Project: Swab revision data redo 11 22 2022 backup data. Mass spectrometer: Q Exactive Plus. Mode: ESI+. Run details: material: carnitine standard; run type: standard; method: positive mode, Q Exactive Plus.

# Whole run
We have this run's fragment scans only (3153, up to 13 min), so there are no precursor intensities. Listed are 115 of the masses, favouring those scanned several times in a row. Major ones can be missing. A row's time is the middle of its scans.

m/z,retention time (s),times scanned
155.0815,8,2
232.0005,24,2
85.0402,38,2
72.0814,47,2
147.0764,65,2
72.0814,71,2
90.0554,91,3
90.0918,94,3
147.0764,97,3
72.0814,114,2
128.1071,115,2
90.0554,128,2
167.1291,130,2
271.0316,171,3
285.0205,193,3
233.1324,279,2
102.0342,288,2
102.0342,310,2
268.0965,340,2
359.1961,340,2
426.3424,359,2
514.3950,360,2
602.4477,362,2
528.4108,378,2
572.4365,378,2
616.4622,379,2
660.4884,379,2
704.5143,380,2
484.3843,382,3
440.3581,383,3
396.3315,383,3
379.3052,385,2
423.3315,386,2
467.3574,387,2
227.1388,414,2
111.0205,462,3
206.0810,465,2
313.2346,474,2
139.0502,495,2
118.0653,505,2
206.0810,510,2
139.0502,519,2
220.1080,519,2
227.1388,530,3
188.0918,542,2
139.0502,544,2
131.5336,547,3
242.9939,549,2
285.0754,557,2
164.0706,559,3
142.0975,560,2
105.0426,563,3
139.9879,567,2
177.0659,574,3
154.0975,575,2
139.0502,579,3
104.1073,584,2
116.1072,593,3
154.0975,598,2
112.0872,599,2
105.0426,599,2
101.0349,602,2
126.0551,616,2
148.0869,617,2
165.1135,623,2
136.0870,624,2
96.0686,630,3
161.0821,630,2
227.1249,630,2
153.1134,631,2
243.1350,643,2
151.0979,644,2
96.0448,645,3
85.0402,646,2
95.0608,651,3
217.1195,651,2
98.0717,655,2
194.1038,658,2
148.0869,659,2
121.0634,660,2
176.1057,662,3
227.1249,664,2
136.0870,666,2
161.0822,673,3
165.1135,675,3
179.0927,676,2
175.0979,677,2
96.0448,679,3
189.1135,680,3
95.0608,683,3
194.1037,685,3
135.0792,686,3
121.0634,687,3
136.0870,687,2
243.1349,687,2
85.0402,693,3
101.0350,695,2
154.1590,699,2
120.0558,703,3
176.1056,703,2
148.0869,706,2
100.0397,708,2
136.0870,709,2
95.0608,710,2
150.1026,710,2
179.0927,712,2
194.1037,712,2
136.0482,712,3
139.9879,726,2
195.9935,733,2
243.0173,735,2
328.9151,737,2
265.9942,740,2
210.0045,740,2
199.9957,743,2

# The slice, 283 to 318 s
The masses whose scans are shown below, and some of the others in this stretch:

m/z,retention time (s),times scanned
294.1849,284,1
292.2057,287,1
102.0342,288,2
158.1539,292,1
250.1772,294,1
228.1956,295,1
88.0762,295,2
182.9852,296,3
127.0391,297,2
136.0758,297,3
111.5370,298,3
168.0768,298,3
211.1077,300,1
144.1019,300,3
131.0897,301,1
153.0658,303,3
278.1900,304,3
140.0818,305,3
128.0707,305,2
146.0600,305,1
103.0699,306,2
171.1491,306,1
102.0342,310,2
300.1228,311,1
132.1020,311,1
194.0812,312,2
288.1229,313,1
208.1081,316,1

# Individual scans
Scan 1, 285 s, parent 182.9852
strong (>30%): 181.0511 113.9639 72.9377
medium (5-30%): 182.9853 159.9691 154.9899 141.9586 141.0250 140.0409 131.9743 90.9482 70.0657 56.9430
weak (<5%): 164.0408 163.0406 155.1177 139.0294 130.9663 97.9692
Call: Reads as iron adduct ion (FeC5H7N2O2+).

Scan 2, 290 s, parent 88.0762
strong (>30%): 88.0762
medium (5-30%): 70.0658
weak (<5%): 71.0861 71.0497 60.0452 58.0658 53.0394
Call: Ion formula C4H10NO+; adduct and structure open.
Peak formulas, by exact mass: 88.0762 C4H10NO+ precursor; 71.0497 C4H7O+ loss of NH3; 70.0658 C4H8N+ loss of H2O; 60.0452 C2H6NO+ loss of C2H4; 58.0658 C3H8N+ loss of CH2O; 53.0394 C4H5+ loss of H2O + NH3

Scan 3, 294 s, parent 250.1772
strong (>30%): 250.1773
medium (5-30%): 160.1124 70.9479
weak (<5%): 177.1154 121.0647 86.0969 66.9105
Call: Ion formula C13H25NNaO2+; adduct and structure open. Another ion of the same compound would help confirm this.

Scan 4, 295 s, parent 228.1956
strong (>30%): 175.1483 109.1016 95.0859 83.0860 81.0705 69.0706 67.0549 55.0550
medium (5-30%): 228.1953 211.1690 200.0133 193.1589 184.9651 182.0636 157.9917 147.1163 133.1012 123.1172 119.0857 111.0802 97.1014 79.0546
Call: Ion formula C13H26NO2+; adduct and structure open.
Peak formulas, by exact mass: 228.1953 C13H26NO2+ precursor; 211.1690 C13H23O2+ loss of NH3; 193.1589 C13H21O+ loss of H2O + NH3; 175.1483 C13H19+ loss of 2 H2O + NH3; 147.1163 C11H15+; 133.1012 C10H13+; 123.1172 C9H15+; 119.0857 C9H11+; 111.0802 C7H11O+; 109.1016 C8H13+; 97.1014 C7H13+; 95.0859 C7H11+; 83.0860 C6H11+; 81.0705 C6H9+; 79.0546 C6H7+; 69.0706 C5H9+; 67.0549 C5H7+; 55.0550 C4H7+

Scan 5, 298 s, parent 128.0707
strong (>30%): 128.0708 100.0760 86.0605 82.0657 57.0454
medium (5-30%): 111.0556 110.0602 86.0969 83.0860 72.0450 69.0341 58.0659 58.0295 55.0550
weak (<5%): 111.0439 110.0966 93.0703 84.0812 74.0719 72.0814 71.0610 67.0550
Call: Ion formula C6H10NO2+; adduct and structure open.
Peak formulas, by exact mass: 128.0708 C6H10NO2+ precursor; 111.0439 C6H7O2+ loss of NH3; 110.0602 C6H8NO+ loss of H2O; 100.0760 C5H10NO+ loss of CO; 86.0605 C4H8NO+ loss of C2H2O; 84.0812 C5H10N+ loss of CO2; 82.0657 C5H8N+ loss of CH2O2; 72.0814 C4H10N+ loss of C2O2; 72.0450 C3H6NO+ loss of C3H4O; 69.0341 C4H5O+ loss of C2H5NO; 67.0550 C5H7+ loss of CH3NO2; 58.0659 C3H8N+ loss of C3H2O2; 58.0295 C2H4NO+ loss of C4H6O; 55.0550 C4H7+ loss of C2H3NO2

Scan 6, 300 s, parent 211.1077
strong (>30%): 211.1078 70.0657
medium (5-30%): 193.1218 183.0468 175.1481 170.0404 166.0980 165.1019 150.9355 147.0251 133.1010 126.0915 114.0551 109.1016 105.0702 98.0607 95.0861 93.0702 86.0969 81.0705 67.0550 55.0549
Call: Likely formula C10H14N2O3 ([M+H]+, ion C10H15N2O3+).
Peak formulas, by exact mass: 211.1078 C10H15N2O3+ precursor; 165.1019 C9H13N2O+ loss of CH2O2; 126.0915 C7H12NO+ loss of C3H3NO2; 114.0551 C5H8NO2+ loss of C5H7NO; 109.1016 C8H13+; 105.0702 C8H9+; 98.0607 C5H8NO+; 95.0861 C7H11+; 93.0702 C7H9+; 86.0969 C5H12N+; 81.0705 C6H9+; 70.0657 C4H8N+; 67.0550 C5H7+; 55.0549 C4H7+
Chance of each structure for C10H14N2O3 [M+H]+: 0.19 Cyclic-Pro-hyp, O=C1C2CC(O)CN2C(=O)C2CCCN12; 0.07 C=CCC1C(=O)N2CCCC2C(=O)N1O; 0.04 O=C1C2C(O)CCN2C(=O)C2CCCN12 (in silico); 0.70 other

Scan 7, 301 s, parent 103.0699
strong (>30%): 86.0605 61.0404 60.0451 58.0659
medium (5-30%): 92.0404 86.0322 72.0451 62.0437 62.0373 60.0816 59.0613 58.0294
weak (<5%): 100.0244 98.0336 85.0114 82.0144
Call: No confident match or formula.

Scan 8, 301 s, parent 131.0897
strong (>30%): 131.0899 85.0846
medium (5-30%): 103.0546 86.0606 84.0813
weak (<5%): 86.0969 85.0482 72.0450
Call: Ion formula C6H12NO2+; adduct and structure open. What was isolated is the M+1 isotope of that ion.

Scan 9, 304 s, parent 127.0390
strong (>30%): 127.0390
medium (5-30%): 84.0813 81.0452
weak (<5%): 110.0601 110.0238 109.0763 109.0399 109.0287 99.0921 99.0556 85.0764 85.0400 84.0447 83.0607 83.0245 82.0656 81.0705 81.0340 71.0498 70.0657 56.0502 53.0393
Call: Losses from the precursor: H2O to 109.0287, CH2O2 to 81.0340, C2H2O3 to 53.0393. Fragments with one fitting formula: 109.0287 C6H5O2+, 85.0400 C3H5N2O+, 83.0245 C3H3N2O+, 81.0452 C4H5N2+, 81.0340 C5H5O+, 71.0498 C4H7O+, 53.0393 C4H5+.

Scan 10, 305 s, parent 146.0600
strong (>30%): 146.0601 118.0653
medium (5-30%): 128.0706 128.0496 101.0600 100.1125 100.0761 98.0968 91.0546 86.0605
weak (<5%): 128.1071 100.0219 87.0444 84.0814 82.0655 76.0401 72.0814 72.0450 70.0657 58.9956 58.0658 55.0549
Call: Ion formula C9H8NO+; adduct and structure open.

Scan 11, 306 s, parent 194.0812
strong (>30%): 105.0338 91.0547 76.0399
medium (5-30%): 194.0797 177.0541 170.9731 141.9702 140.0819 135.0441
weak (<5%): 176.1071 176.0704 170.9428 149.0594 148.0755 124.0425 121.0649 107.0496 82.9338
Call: [M+H]+ of C10H11NO3; a weak lead is Phenylacetylglycine, O=C(O)CNC(=O)Cc1ccccc1 or something close to it.
Peak formulas, by exact mass: 194.0797 C10H12NO3+ precursor; 177.0541 C10H9O3+ loss of NH3; 135.0441 C8H7O2+ loss of C2H5NO; 121.0649 C8H9O+ loss of C2H3NO2; 105.0338 C7H5O+ loss of C3H7NO2; 91.0547 C7H7+; 76.0399 C2H6NO2+
Chance of each structure for C10H11NO3 [M+H]+: 0.36 Phenylacetylglycine, O=C(O)CNC(=O)Cc1ccccc1; 0.64 other

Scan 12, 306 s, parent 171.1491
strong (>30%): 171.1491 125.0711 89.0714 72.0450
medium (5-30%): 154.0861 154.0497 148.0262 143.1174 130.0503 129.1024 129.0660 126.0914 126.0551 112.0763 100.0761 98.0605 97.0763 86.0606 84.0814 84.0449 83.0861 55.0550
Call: Likely formula C9H18N2O ([M+H]+, ion C9H19N2O+).
Peak formulas, by exact mass: 171.1491 C9H19N2O+ precursor; 143.1174 C7H15N2O+ loss of C2H4; 129.1024 C6H13N2O+ loss of C3H6; 126.0914 C7H12NO+ loss of C2H7N; 112.0763 C6H10NO+ loss of C3H9N; 100.0761 C5H10NO+ loss of C4H9N; 98.0605 C5H8NO+ loss of C4H11N; 97.0763 C5H9N2+ loss of C4H10O; 89.0714 C3H9N2O+ loss of C6H10; 86.0606 C4H8NO+ loss of C5H11N; 84.0814 C5H10N+ loss of C4H9NO; 84.0449 C4H6NO+ loss of C5H13N; 83.0861 C6H11+ loss of C3H8N2O; 72.0450 C3H6NO+ loss of C6H13N; 55.0550 C4H7+

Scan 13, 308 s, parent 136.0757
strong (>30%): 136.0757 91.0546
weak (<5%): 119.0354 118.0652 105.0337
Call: Ion formula C8H10NO+; adduct and structure open. Class: Benzene and substituted derivatives.
Peak formulas, by exact mass: 136.0757 C8H10NO+ precursor; 118.0652 C8H8N+ loss of H2O; 105.0337 C7H5O+ loss of CH5N; 91.0546 C7H7+ loss of CH3NO

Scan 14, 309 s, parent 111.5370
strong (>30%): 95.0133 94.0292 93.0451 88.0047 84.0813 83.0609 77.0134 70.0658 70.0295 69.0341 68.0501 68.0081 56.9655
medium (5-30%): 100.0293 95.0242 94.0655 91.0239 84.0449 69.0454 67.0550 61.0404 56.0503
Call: No confident match or formula.

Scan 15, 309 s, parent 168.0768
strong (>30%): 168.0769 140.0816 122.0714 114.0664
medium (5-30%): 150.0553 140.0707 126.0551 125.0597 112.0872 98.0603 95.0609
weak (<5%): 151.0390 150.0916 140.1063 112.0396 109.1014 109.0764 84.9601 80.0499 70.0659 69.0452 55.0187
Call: Ion formula C7H10N3O2+; adduct and structure open.
Peak formulas, by exact mass: 168.0769 C7H10N3O2+ precursor; 140.0816 C6H10N3O+ loss of CO; 126.0551 C6H8NO2+ loss of CH2N2; 122.0714 C6H8N3+ loss of CH2O2; 114.0664 C4H8N3O+ loss of C3H2O; 112.0872 C5H10N3+ loss of C2O2; 112.0396 C5H6NO2+ loss of C2H4N2; 109.0764 C6H9N2+ loss of CHNO2; 98.0603 C5H8NO+ loss of C2H2N2O; 95.0609 C5H7N2+ loss of C2H3NO2; 80.0499 C5H6N+ loss of C2H4N2O2; 70.0659 C4H8N+ loss of C3H2N2O2; 69.0452 C3H5N2+ loss of C4H5NO2; 55.0187 C3H3O+

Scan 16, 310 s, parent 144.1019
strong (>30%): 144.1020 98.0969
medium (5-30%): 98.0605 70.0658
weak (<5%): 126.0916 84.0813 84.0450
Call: Ion formula C7H14NO2+; adduct and structure open.
Peak formulas, by exact mass: 144.1020 C7H14NO2+ precursor; 126.0916 C7H12NO+ loss of H2O; 98.0969 C6H12N+ loss of CH2O2; 98.0605 C5H8NO+ loss of C2H6O; 84.0813 C5H10N+ loss of C2H4O2; 84.0450 C4H6NO+ loss of C3H8O; 70.0658 C4H8N+ loss of C3H6O2

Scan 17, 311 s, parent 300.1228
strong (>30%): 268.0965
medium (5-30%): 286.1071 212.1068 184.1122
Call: Likely formula C17H17NO4 ([M+H]+, ion C17H18NO4+).
Peak formulas, by exact mass: 286.1071 C16H16NO4+ loss of CH2; 268.0965 C16H14NO3+ loss of CH4O; 212.1068 C14H14NO+ loss of C3H4O3; 184.1122 C13H14N+
Chance of each structure for C17H17NO4 [M+H]+: 0.17 COC(=O)c1cc2cc3c4c(c2oc1=O)CCCN4CCC3 (in silico); 0.08 COC(=O)c1cc2c([nH]c1=O)-c1cc(C)ccc1OCC2C; 0.75 other

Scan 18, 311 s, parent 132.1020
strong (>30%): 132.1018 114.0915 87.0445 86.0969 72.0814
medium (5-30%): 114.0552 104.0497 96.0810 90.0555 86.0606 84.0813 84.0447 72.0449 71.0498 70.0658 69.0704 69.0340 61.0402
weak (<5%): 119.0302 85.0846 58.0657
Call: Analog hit: N-butyrylglycine | CCCC(=O)NCC(=O)O | [M+H]+ | delta -13.9793 | +H2 -O. Ion C6H14NO2+, neutral C6H13NO2. Treat the relationship as a lead only.
Peak formulas, by exact mass: 132.1018 C6H14NO2+ precursor; 114.0915 C6H12NO+ loss of H2O; 96.0810 C6H10N+ loss of 2 H2O; 90.0555 C3H8NO2+ loss of C3H6; 87.0445 C4H7O2+ loss of C2H7N; 86.0969 C5H12N+ loss of CH2O2; 86.0606 C4H8NO+ loss of C2H6O; 84.0813 C5H10N+ loss of CH4O2; 72.0814 C4H10N+ loss of C2H4O2; 69.0704 C5H9+ loss of CH5NO2

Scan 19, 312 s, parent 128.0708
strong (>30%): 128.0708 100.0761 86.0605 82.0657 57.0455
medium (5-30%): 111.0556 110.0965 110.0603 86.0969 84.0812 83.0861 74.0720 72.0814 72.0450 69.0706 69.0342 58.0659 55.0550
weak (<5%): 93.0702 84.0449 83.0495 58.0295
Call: Ion formula C6H10NO2+; adduct and structure open.
Peak formulas, by exact mass: 128.0708 C6H10NO2+ precursor; 110.0603 C6H8NO+ loss of H2O; 100.0761 C5H10NO+ loss of CO; 86.0605 C4H8NO+ loss of C2H2O; 84.0812 C5H10N+ loss of CO2; 84.0449 C4H6NO+ loss of C2H4O; 83.0495 C5H7O+ loss of CH3NO; 82.0657 C5H8N+ loss of CH2O2; 72.0814 C4H10N+ loss of C2O2; 72.0450 C3H6NO+ loss of C3H4O; 69.0706 C5H9+ loss of CHNO2; 69.0342 C4H5O+ loss of C2H5NO; 58.0659 C3H8N+ loss of C3H2O2; 58.0295 C2H4NO+ loss of C4H6O; 55.0550 C4H7+ loss of C2H3NO2

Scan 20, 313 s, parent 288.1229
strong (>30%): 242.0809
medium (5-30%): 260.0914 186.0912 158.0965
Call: Likely formula C16H17NO4 ([M+H]+, ion C16H18NO4+).
Peak formulas, by exact mass: 260.0914 C14H14NO4+ loss of C2H4; 242.0809 C14H12NO3+ loss of C2H6O; 186.0912 C12H12NO+; 158.0965 C11H12N+

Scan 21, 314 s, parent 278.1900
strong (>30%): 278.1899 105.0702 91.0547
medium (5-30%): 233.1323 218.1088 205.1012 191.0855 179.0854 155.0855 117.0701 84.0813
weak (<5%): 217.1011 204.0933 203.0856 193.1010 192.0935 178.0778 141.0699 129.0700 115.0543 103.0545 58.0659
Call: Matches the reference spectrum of Amitriptyline. Formula C20H23N, ion [M+H]+, structure CN(C)CCC=C1c2ccccc2CCc2ccccc21. (Benzenoids > Dibenzocycloheptenes).
Peak formulas, by exact mass: 278.1899 C20H24N+ precursor; 233.1323 C18H17+ loss of C2H7N; 218.1088 C17H14+•; 205.1012 C16H13+ loss of C4H11N; 204.0933 C16H12+•; 193.1010 C15H13+ loss of C5H11N; 191.0855 C15H11+ loss of C5H13N; 179.0854 C14H11+ loss of C6H13N; 178.0778 C14H10+•; 155.0855 C12H11+; 141.0699 C11H9+; 129.0700 C10H9+; 117.0701 C9H9+; 115.0543 C9H7+; 105.0702 C8H9+; 103.0545 C8H7+; 91.0547 C7H7+ benzyl/tropylium; 84.0813 C5H10N+; 58.0659 C3H8N+ dimethyliminium

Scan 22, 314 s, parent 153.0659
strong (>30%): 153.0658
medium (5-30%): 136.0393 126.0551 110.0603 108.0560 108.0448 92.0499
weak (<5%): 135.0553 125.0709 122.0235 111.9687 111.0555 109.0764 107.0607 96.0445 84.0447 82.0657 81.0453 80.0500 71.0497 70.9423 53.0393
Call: Likely formula C7H8N2O2 ([M+H]+, ion C7H9N2O2+).
Peak formulas, by exact mass: 153.0658 C7H9N2O2+ precursor; 136.0393 C7H6NO2+ loss of NH3; 135.0553 C7H7N2O+ loss of H2O; 126.0551 C6H8NO2+ loss of HCN; 125.0709 C6H9N2O+ loss of CO; 122.0235 C6H4NO2+ loss of CH5N; 111.0555 C5H7N2O+ loss of C2H2O; 110.0603 C6H8NO+ loss of HNCO; 109.0764 C6H9N2+ loss of CO2; 108.0448 C6H6NO+ loss of CH3NO; 107.0607 C6H7N2+ loss of CH2O2; 96.0445 C5H6NO+ loss of C2H3NO; 92.0499 C6H6N+ loss of CH3NO2; 84.0447 C4H6NO+ loss of C3H3NO; 82.0657 C5H8N+ loss of C2HNO2; 81.0453 C4H5N2+ loss of C3H4O2; 80.0500 C5H6N+ loss of C2H3NO2; 71.0497 C4H7O+ loss of C3H2N2O; 53.0393 C4H5+

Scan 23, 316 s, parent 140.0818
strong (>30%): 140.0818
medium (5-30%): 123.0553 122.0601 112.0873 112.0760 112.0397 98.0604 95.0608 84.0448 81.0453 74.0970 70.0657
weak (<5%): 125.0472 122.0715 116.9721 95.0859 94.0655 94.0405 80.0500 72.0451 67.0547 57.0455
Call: Ion formula C6H10N3O+; adduct and structure open.
Peak formulas, by exact mass: 140.0818 C6H10N3O+ precursor; 123.0553 C6H7N2O+ loss of NH3; 122.0715 C6H8N3+ loss of H2O; 112.0873 C5H10N3+ loss of CO; 98.0604 C5H8NO+ loss of CH2N2; 95.0608 C5H7N2+ loss of CH3NO; 94.0405 C4H4N3+ loss of C2H6O; 84.0448 C4H6NO+ loss of C2H4N2; 81.0453 C4H5N2+ loss of C2H5NO; 80.0500 C5H6N+ loss of CH4N2O; 72.0451 C3H6NO+ loss of C3H4N2; 70.0657 C4H8N+ loss of C2H2N2O; 67.0547 C5H7+ loss of CH3N3O; 57.0455 C2H5N2+ loss of C4H5NO

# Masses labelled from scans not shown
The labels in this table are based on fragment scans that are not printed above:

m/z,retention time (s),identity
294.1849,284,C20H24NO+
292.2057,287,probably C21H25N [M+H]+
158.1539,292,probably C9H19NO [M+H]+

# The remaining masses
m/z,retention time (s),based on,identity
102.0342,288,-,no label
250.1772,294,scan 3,probably C13H25NNaO2+
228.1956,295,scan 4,C13H26NO2+
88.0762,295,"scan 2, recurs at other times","C4H10NO+ (perhaps background, or a peak's tail)"
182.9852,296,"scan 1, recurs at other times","probably an iron adduct ion (perhaps background, or a peak's tail)"
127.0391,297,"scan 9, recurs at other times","no label (perhaps background, or a peak's tail)"
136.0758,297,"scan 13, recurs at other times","C8H10NO+ (perhaps background, or a peak's tail)"
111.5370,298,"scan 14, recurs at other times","no label (perhaps background, or a peak's tail)"
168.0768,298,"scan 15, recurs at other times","C7H10N3O2+ (perhaps background, or a peak's tail)"
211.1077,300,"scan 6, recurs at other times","probably C10H14N2O3 [M+H]+ (perhaps background, or a peak's tail)"
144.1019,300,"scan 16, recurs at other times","C7H14NO2+ (perhaps background, or a peak's tail)"
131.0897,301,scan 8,perhaps an isotope peak of C6H12NO2+
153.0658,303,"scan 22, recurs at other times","probably C7H8N2O2 [M+H]+ (perhaps background, or a peak's tail)"
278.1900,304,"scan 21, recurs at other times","putatively Amitriptyline, C20H23N [M+H]+ (perhaps background, or a peak's tail)"
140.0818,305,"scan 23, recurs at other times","C6H10N3O+ (perhaps background, or a peak's tail)"
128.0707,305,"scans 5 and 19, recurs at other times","C6H10NO2+ (perhaps background, or a peak's tail)"
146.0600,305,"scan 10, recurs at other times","probably C9H8NO+ (perhaps background, or a peak's tail)"
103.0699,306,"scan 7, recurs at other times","no label (perhaps background, or a peak's tail)"
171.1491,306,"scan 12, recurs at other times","probably C9H18N2O [M+H]+ (perhaps background, or a peak's tail)"
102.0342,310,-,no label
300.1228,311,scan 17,probably C17H17NO4 [M+H]+
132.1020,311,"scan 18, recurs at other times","probably C6H13NO2 [M+H]+ (perhaps background, or a peak's tail)"
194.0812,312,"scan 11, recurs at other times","tentatively Phenylacetylglycine or an isomer, C10H11NO3 [M+H]+ (perhaps background, or a peak's tail)"
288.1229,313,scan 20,probably C16H17NO4 [M+H]+
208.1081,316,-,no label